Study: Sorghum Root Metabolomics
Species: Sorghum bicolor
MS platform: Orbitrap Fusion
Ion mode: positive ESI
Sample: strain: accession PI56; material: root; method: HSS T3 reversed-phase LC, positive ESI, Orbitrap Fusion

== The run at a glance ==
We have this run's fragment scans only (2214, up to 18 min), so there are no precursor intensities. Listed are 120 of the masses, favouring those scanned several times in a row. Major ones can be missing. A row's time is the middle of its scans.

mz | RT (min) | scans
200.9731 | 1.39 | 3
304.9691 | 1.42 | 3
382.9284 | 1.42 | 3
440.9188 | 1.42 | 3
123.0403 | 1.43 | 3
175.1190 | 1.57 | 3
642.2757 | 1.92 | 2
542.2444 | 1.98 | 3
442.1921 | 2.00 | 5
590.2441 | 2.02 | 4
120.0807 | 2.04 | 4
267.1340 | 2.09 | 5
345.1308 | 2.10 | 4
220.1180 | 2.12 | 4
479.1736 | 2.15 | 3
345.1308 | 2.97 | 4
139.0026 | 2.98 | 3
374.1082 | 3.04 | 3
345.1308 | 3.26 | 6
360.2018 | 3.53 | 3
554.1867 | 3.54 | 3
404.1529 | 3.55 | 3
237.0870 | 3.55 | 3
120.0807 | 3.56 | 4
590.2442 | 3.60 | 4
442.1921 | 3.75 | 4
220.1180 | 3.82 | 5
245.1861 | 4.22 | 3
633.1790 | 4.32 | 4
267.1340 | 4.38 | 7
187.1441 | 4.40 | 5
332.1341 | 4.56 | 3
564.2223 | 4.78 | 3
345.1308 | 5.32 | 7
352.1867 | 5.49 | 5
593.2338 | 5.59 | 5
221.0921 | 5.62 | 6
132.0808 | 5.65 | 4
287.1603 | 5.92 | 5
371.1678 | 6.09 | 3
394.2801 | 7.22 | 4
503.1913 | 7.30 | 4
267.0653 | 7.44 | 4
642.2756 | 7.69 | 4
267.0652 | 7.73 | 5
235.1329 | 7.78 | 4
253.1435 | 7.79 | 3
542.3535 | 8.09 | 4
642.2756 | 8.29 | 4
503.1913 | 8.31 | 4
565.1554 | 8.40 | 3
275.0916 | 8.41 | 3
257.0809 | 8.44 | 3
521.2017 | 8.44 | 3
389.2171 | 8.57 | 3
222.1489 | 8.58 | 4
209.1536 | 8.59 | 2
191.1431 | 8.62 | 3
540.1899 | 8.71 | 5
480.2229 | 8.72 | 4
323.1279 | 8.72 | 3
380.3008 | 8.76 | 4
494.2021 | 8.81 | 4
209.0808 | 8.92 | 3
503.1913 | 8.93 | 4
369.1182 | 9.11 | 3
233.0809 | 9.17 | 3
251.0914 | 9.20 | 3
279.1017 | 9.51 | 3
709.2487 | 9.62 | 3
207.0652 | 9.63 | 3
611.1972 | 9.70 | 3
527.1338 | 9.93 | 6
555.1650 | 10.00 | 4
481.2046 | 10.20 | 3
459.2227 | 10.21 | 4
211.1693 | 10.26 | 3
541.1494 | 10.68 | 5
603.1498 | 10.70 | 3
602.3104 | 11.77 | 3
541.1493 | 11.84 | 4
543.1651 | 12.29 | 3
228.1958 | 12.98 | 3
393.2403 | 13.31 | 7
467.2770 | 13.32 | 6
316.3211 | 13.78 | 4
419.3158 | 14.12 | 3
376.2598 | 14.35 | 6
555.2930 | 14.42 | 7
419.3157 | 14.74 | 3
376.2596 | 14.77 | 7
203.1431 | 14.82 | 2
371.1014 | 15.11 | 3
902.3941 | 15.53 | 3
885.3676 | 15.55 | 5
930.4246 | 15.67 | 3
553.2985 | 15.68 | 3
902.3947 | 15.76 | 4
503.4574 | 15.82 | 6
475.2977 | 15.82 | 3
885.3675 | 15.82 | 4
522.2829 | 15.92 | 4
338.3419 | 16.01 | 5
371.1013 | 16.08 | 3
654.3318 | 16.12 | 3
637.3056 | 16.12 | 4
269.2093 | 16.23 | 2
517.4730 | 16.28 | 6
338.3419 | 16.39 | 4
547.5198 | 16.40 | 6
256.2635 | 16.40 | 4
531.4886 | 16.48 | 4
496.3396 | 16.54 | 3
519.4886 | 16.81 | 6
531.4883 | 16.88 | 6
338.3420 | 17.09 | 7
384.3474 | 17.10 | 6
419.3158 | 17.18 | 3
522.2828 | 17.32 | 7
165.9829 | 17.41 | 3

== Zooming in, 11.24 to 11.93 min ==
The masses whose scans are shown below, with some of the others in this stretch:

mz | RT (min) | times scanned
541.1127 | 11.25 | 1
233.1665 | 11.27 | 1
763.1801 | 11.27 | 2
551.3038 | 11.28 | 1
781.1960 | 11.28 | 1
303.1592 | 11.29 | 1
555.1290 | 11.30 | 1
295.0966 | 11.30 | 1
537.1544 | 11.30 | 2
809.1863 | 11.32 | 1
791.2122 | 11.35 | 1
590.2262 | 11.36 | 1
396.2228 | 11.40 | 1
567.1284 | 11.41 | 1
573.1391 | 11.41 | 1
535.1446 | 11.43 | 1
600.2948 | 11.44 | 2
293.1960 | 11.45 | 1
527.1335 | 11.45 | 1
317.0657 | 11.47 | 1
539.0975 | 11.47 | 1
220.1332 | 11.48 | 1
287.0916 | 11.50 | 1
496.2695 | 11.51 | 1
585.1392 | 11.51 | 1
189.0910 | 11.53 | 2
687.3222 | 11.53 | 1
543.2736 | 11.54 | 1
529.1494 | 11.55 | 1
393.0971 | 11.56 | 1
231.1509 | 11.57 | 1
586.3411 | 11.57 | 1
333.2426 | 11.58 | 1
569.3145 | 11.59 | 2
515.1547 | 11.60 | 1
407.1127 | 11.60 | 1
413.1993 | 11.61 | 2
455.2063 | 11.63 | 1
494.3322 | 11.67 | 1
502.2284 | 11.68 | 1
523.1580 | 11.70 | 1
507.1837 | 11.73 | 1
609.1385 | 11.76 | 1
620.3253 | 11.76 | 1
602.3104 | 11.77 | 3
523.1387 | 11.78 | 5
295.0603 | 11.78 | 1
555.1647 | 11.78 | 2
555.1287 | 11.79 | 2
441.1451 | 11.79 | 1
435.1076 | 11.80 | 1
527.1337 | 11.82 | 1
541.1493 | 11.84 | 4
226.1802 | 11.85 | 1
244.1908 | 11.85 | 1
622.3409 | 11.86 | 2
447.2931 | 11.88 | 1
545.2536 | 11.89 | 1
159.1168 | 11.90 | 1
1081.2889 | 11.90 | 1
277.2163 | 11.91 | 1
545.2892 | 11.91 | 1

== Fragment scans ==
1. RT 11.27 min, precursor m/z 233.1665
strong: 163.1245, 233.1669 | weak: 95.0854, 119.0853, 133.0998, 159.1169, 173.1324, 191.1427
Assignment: Ion formula probably C12H26O2P+. A better scan would help confirm this.

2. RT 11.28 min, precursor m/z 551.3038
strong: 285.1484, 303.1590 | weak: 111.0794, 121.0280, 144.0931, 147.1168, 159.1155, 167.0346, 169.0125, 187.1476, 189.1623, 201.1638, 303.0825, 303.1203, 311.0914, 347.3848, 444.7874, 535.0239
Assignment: Tentative formulas, best first: C24H48NaO12+, score 0.25.

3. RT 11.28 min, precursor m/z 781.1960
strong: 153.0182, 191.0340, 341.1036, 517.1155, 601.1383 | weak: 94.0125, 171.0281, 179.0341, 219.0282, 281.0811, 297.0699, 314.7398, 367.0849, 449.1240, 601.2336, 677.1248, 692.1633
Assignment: Ion formula probably C38H37O18+.
Fragment ions:
- m/z 153.0182 C7H5O4+
- m/z 179.0341 C9H7O4+
- m/z 191.0340 C10H7O4+
- m/z 601.1383 C25H29O17+

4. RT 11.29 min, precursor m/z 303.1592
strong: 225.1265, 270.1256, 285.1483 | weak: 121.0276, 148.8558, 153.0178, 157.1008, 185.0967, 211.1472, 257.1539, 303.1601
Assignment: Composition C18H23O4+; not identified further.
Fragment ions:
- m/z 153.0178 C7H5O4+
- m/z 157.1008 C12H13+
- m/z 211.1472 C16H19+
- m/z 225.1265 C16H17O+
- m/z 285.1483 C18H21O3+
- m/z 303.1601 C18H23O4+ precursor

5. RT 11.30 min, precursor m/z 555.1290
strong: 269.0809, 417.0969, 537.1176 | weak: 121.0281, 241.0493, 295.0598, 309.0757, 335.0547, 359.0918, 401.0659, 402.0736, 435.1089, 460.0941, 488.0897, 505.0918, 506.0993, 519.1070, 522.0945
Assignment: Likely formula C31H22O10 ([M+H]+, ion C31H23O10+).
Fragment ions:
- m/z 121.0281 C7H5O2+
- m/z 269.0809 C16H13O4+
- m/z 335.0547 C19H11O6+
- m/z 505.0918 C30H17O8+
- m/z 519.1070 C31H19O8+
- m/z 537.1176 C31H21O9+

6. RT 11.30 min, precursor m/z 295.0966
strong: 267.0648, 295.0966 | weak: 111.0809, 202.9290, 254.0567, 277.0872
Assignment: Likely formula C18H14O4 ([M+H]+, ion C18H15O4+).
Fragment ions:
- m/z 254.0567 C15H10O4+•
- m/z 267.0648 C16H11O4+
- m/z 295.0966 C18H15O4+ precursor
Structure candidates for C18H14O4 [M+H]+, most likely first:
- 26% 5,7-dihydroxy-2-phenyl-6-prop-2-enylchromen-4-one, C=CCc1c(O)cc2oc(-c3ccccc3)cc(=O)c2c1O
- 74% not listed

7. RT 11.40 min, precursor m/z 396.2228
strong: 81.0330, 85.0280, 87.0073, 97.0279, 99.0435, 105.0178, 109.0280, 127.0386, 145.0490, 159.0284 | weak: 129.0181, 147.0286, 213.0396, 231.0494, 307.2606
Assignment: Likely formula C17H30O9 ([M+NH4]+, ion C17H34NO9+).
Fragment ions:
- m/z 81.0330 C5H5O+
- m/z 85.0280 C4H5O2+
- m/z 87.0073 C3H3O3+
- m/z 97.0279 C5H5O2+
- m/z 99.0435 C5H7O2+
- m/z 105.0178 C3H5O4+
- m/z 109.0280 C6H5O2+
- m/z 127.0386 C6H7O3+
- m/z 129.0181 C5H5O4+
- m/z 145.0490 C6H9O4+
- m/z 147.0286 C5H7O5+
- m/z 159.0284 C6H7O5+
- m/z 213.0396 C9H9O6+
Structure candidates for C17H30O9 [M+NH4]+, most likely first:
- 17% CCCCCCCCOC1OC(COC(=O)CC(=O)O)C(O)C(O)C1O (in silico)
- 83% not listed

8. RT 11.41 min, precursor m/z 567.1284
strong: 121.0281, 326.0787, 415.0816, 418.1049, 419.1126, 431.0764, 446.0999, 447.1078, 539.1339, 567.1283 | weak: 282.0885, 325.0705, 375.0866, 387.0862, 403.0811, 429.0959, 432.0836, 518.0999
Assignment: Likely formula C32H22O10 ([M+H]+, ion C32H23O10+).

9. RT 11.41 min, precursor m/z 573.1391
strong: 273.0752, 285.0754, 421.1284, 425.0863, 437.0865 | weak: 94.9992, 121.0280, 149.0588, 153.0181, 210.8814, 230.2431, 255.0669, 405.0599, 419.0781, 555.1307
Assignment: Likely formula C31H24O11 ([M+H]+, ion C31H25O11+).
Fragment ions:
- m/z 121.0280 C7H5O2+
- m/z 153.0181 C7H5O4+
- m/z 273.0752 C15H13O5+
- m/z 285.0754 C16H13O5+
- m/z 405.0599 C22H13O8+
- m/z 425.0863 C22H17O9+
- m/z 437.0865 C23H17O9+
Structure candidates for C31H24O11 [M+H]+, most likely first:
- 7% COC12C(=O)c3c(O)cc(O)cc3OC1(c1ccc(O)cc1)Oc1cc(O)c3c(c12)OC(c1ccc(O)cc1)C(O)C3
- 5% COC1(c2ccc(O)cc2)Oc2cc(O)c3c(c2C12Oc1cc(O)cc(O)c1C2=O)OC(c1ccc(O)cc1)C(O)C3 (in silico)
- 88% not listed

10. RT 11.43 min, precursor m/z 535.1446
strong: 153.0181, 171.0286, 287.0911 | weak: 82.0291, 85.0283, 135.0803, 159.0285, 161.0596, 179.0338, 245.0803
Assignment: Composition C25H27O13+; not identified further. Likely class: Flavonoids.
Fragment ions:
- m/z 135.0803 C9H11O+
- m/z 153.0181 C7H5O4+
- m/z 161.0596 C10H9O2+
- m/z 171.0286 C7H7O5+
- m/z 179.0338 C9H7O4+
- m/z 287.0911 C16H15O5+

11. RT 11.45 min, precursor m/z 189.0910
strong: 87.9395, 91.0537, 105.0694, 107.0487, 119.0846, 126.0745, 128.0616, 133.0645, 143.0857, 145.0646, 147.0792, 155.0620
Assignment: Composition C12H13O2+; not identified further.
Fragment ions:
- m/z 91.0537 C7H7+
- m/z 105.0694 C8H9+
- m/z 107.0487 C7H7O+
- m/z 119.0846 C9H11+
- m/z 128.0616 C10H8+•
- m/z 133.0645 C9H9O+
- m/z 143.0857 C11H11+
- m/z 145.0646 C10H9O+
- m/z 147.0792 C10H11O+

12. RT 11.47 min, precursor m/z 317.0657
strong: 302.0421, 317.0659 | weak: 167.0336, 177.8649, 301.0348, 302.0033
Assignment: Composition C16H13O7+; not identified further. Likely class: Flavonoids.
Fragment ions:
- m/z 167.0336 C8H7O4+
- m/z 302.0421 C15H10O7+•
- m/z 317.0659 C16H13O7+ precursor

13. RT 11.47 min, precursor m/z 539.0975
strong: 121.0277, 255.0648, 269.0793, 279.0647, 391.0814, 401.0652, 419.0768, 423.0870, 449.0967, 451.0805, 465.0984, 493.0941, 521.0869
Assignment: Likely formula C30H18O10 ([M+H]+, ion C30H19O10+).
Fragment ions:
- m/z 121.0277 C7H5O2+
- m/z 255.0648 C15H11O4+
- m/z 279.0647 C17H11O4+
- m/z 401.0652 C23H13O7+
- m/z 451.0805 C27H15O7+

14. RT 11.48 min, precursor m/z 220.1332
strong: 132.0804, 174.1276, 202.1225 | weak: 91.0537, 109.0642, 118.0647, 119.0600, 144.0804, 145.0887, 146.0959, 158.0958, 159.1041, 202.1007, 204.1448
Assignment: Likely formula C13H17NO2 ([M+H]+, ion C13H18NO2+).
Fragment ions:
- m/z 91.0537 C7H7+
- m/z 109.0642 C7H9O+
- m/z 118.0647 C8H8N+
- m/z 132.0804 C9H10N+
- m/z 174.1276 C12H16N+
- m/z 202.1225 C13H16NO+

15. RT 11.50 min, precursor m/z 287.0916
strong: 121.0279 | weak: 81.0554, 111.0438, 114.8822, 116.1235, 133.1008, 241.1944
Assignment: Likely formula C16H14O5 ([M+H]+, ion C16H15O5+).
Fragment ions:
- m/z 121.0279 C7H5O2+
Structure candidates for C16H14O5 [M+H]+, most likely first:
- 18% Guacetisal, COc1ccccc1OC(=O)c1ccccc1OC(C)=O
- 4% licochalcone B, COc1c(C=CC(=O)c2ccc(O)cc2)ccc(O)c1O
- 3% (2-ethoxycarbonylphenyl) 2-hydroxybenzoate, CCOC(=O)c1ccccc1OC(=O)c1ccccc1O
- 75% not listed

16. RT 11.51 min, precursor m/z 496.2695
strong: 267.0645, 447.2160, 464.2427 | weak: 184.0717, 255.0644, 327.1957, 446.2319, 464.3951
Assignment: Formula only (level 4): ion C29H38NO6+; adduct uncertain.
Fragment ions:
- m/z 267.0645 C16H11O4+
- m/z 447.2160 C28H31O5+
- m/z 464.2427 C28H34NO5+

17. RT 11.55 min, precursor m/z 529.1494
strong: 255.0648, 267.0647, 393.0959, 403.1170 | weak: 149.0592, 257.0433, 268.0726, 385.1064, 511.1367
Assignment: Composition C30H25O9+; not identified further.
Fragment ions:
- m/z 255.0648 C15H11O4+
- m/z 267.0647 C16H11O4+
- m/z 385.1064 C24H17O5+
- m/z 393.0959 C22H17O7+
- m/z 403.1170 C24H19O6+

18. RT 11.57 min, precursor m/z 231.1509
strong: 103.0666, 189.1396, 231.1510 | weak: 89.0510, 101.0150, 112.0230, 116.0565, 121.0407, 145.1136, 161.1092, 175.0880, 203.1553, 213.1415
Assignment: Neutral losses: CO to 203.1553, C2H2O to 189.1396, C4H8 to 175.0880. Tentative formulas, best first: C12H24O2P+, score 0.26.

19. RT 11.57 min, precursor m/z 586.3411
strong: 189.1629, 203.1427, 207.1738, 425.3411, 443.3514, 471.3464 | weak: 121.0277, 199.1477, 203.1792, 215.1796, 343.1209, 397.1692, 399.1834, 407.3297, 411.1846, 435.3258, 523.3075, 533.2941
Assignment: Likely formula C30H48O8S ([M+NH4]+, ion C30H52NO8S+). Likely class: Prenol lipids.
Fragment ions:
- m/z 121.0277 C7H5O2+
- m/z 189.1629 C14H21+
- m/z 199.1477 C15H19+
- m/z 203.1427 C14H19O+
- m/z 203.1792 C15H23+
- m/z 207.1738 C14H23O+
- m/z 215.1796 C16H23+
- m/z 343.1209 C16H23O6S+
- m/z 407.3297 C29H43O+
- m/z 425.3411 C29H45O2+
- m/z 443.3514 C29H47O3+
- m/z 523.3075 C29H47O6S+

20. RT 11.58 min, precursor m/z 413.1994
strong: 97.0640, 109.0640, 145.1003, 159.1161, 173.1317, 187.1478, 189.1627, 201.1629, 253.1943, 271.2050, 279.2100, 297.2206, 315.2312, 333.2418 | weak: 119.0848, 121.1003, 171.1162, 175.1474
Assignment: Likely formula C21H32O6S ([M+H]+, ion C21H33O6S+). Likely class: Steroids and steroid derivatives.
Fragment ions:
- m/z 97.0640 C6H9O+
- m/z 109.0640 C7H9O+
- m/z 119.0848 C9H11+
- m/z 121.1003 C9H13+
- m/z 145.1003 C11H13+
- m/z 159.1161 C12H15+
- m/z 171.1162 C13H15+
- m/z 173.1317 C13H17+
- m/z 175.1474 C13H19+
- m/z 187.1478 C14H19+
- m/z 189.1627 C14H21+
- m/z 201.1629 C15H21+
- m/z 253.1943 C19H25+
- m/z 271.2050 C19H27O+
- m/z 315.2312 C21H31O2+
- m/z 333.2418 C21H33O3+

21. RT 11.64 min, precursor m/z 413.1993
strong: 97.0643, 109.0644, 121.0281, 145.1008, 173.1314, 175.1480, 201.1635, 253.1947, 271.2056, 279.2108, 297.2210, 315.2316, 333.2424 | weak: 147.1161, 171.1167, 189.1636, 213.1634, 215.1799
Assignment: Likely formula C21H32O6S ([M+H]+, ion C21H33O6S+). Likely class: Steroids and steroid derivatives.
Fragment ions:
- m/z 97.0643 C6H9O+
- m/z 109.0644 C7H9O+
- m/z 121.0281 C7H5O2+
- m/z 145.1008 C11H13+
- m/z 147.1161 C11H15+
- m/z 171.1167 C13H15+
- m/z 173.1314 C13H17+
- m/z 175.1480 C13H19+
- m/z 189.1636 C14H21+
- m/z 201.1635 C15H21+
- m/z 213.1634 C16H21+
- m/z 253.1947 C19H25+
- m/z 271.2056 C19H27O+
- m/z 315.2316 C21H31O2+
- m/z 333.2424 C21H33O3+

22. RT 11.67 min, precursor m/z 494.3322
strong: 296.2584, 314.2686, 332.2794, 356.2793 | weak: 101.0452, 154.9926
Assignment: Likely formula C24H47NO9 ([M+H]+, ion C24H48NO9+).
Fragment ions:
- m/z 296.2584 C18H34NO2+
- m/z 314.2686 C18H36NO3+
- m/z 332.2794 C18H38NO4+
- m/z 356.2793 C20H38NO4+

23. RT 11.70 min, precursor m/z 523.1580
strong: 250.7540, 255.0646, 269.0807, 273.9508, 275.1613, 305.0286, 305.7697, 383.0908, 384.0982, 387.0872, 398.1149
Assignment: Composition C23H32KO11+; not identified further. This ion alone may not settle the call.

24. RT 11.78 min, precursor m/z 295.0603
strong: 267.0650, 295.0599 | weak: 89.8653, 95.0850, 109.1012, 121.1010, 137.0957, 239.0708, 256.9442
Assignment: Ion formula probably C17H11O5+.
Fragment ions:
- m/z 267.0650 C16H11O4+
- m/z 295.0599 C17H11O5+ precursor

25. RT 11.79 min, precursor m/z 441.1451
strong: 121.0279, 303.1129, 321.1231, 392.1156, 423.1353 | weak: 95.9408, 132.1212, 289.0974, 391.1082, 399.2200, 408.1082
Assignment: Tentative formulas, best first: C24H26O6P+, score 0.26.

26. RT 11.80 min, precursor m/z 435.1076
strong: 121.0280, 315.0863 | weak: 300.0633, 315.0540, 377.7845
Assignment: Composition C24H19O8+; not identified further.
Fragment ions:
- m/z 121.0280 C7H5O2+
- m/z 315.0863 C17H15O6+

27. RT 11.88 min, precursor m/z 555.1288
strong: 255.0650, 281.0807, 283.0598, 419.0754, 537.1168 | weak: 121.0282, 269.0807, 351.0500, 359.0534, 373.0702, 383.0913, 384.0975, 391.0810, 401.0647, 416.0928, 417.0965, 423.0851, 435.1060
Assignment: Likely formula C31H22O10 ([M+H]+, ion C31H23O10+).
Fragment ions:
- m/z 121.0282 C7H5O2+
- m/z 255.0650 C15H11O4+
- m/z 281.0807 C17H13O4+
- m/z 283.0598 C16H11O5+
- m/z 373.0702 C22H13O6+
- m/z 383.0913 C24H15O5+
- m/z 391.0810 C22H15O7+
- m/z 401.0647 C23H13O7+
- m/z 417.0965 C24H17O7+
- m/z 419.0754 C23H15O8+
- m/z 435.1060 C24H19O8+
- m/z 537.1168 C31H21O9+

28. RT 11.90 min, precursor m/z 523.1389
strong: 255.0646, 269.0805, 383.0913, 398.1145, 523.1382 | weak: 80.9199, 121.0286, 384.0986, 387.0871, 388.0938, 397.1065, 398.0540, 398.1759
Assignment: The ion is best explained as C31H23O8+.
Fragment ions:
- m/z 255.0646 C15H11O4+
- m/z 269.0805 C16H13O4+
- m/z 383.0913 C24H15O5+
- m/z 398.1145 C25H18O5+•
- m/z 523.1382 C31H23O8+ precursor

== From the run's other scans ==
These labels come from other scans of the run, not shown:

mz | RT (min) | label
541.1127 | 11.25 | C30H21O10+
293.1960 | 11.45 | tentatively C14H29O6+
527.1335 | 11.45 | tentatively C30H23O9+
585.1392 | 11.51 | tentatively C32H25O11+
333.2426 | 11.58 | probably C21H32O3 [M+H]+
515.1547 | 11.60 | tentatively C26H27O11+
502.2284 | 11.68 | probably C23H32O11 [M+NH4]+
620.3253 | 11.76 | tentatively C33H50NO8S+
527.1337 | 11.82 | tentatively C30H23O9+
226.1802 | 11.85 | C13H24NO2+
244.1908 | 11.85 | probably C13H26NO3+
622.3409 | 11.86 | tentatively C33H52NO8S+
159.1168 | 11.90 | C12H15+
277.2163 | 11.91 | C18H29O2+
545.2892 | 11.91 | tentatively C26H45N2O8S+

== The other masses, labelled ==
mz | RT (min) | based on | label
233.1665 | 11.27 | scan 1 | tentatively C12H26O2P+
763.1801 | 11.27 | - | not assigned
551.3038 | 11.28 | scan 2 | not assigned
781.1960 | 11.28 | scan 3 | tentatively C38H37O18+
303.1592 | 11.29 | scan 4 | C18H23O4+
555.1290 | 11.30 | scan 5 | probably C31H22O10 [M+H]+
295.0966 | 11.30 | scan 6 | probably C18H14O4 [M+H]+
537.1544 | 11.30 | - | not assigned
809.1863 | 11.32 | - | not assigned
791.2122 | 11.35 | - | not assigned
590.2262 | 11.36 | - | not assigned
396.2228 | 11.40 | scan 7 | probably C17H30O9 [M+NH4]+
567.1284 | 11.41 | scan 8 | probably C32H22O10 [M+H]+
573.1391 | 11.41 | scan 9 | probably C31H24O11 [M+H]+
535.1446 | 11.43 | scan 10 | C25H27O13+
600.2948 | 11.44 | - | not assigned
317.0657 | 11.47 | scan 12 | C16H13O7+
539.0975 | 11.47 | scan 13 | probably C30H18O10 [M+H]+
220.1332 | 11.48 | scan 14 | probably C13H17NO2 [M+H]+
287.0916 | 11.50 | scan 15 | probably C16H14O5 [M+H]+
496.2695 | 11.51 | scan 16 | C29H38NO6+
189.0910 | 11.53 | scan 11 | C12H13O2+
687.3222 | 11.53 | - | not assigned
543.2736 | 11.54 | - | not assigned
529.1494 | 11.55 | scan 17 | C30H25O9+
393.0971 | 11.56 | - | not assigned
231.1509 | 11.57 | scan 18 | not assigned
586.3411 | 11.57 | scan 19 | probably C30H48O8S [M+NH4]+
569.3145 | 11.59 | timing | probably [M+H]+ of the molecule that gives 586.3411 (C30H48O8S)
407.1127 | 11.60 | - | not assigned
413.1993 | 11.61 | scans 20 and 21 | probably C21H32O6S [M+H]+
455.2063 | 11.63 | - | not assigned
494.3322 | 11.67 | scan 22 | probably C24H47NO9 [M+H]+
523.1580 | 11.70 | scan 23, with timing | probably [M+K]+ of the molecule that gives 502.2284 (C23H32O11)
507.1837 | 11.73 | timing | probably [M+Na]+ of the molecule that gives 502.2284 (C23H32O11)
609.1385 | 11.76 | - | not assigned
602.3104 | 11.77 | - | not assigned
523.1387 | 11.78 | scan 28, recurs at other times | C31H23O8+ (perhaps background, or a peak's tail)
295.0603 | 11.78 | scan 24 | tentatively C17H11O5+
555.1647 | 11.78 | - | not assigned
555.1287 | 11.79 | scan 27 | probably C31H22O10 [M+H]+
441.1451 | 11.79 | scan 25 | not assigned
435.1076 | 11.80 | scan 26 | C24H19O8+
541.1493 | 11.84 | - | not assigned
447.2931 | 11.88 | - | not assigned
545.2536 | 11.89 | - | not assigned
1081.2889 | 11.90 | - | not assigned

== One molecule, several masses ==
- At 11.57 min, 2 masses probably come from one molecule, C30H48O8S: 586.3411 [M+NH4]+ and 569.3145 [M+H]+.
- At 11.68 min, 3 masses probably come from one molecule, C23H32O11: 502.2284 [M+NH4]+, 507.1837 [M+Na]+ and 523.1580 [M+K]+.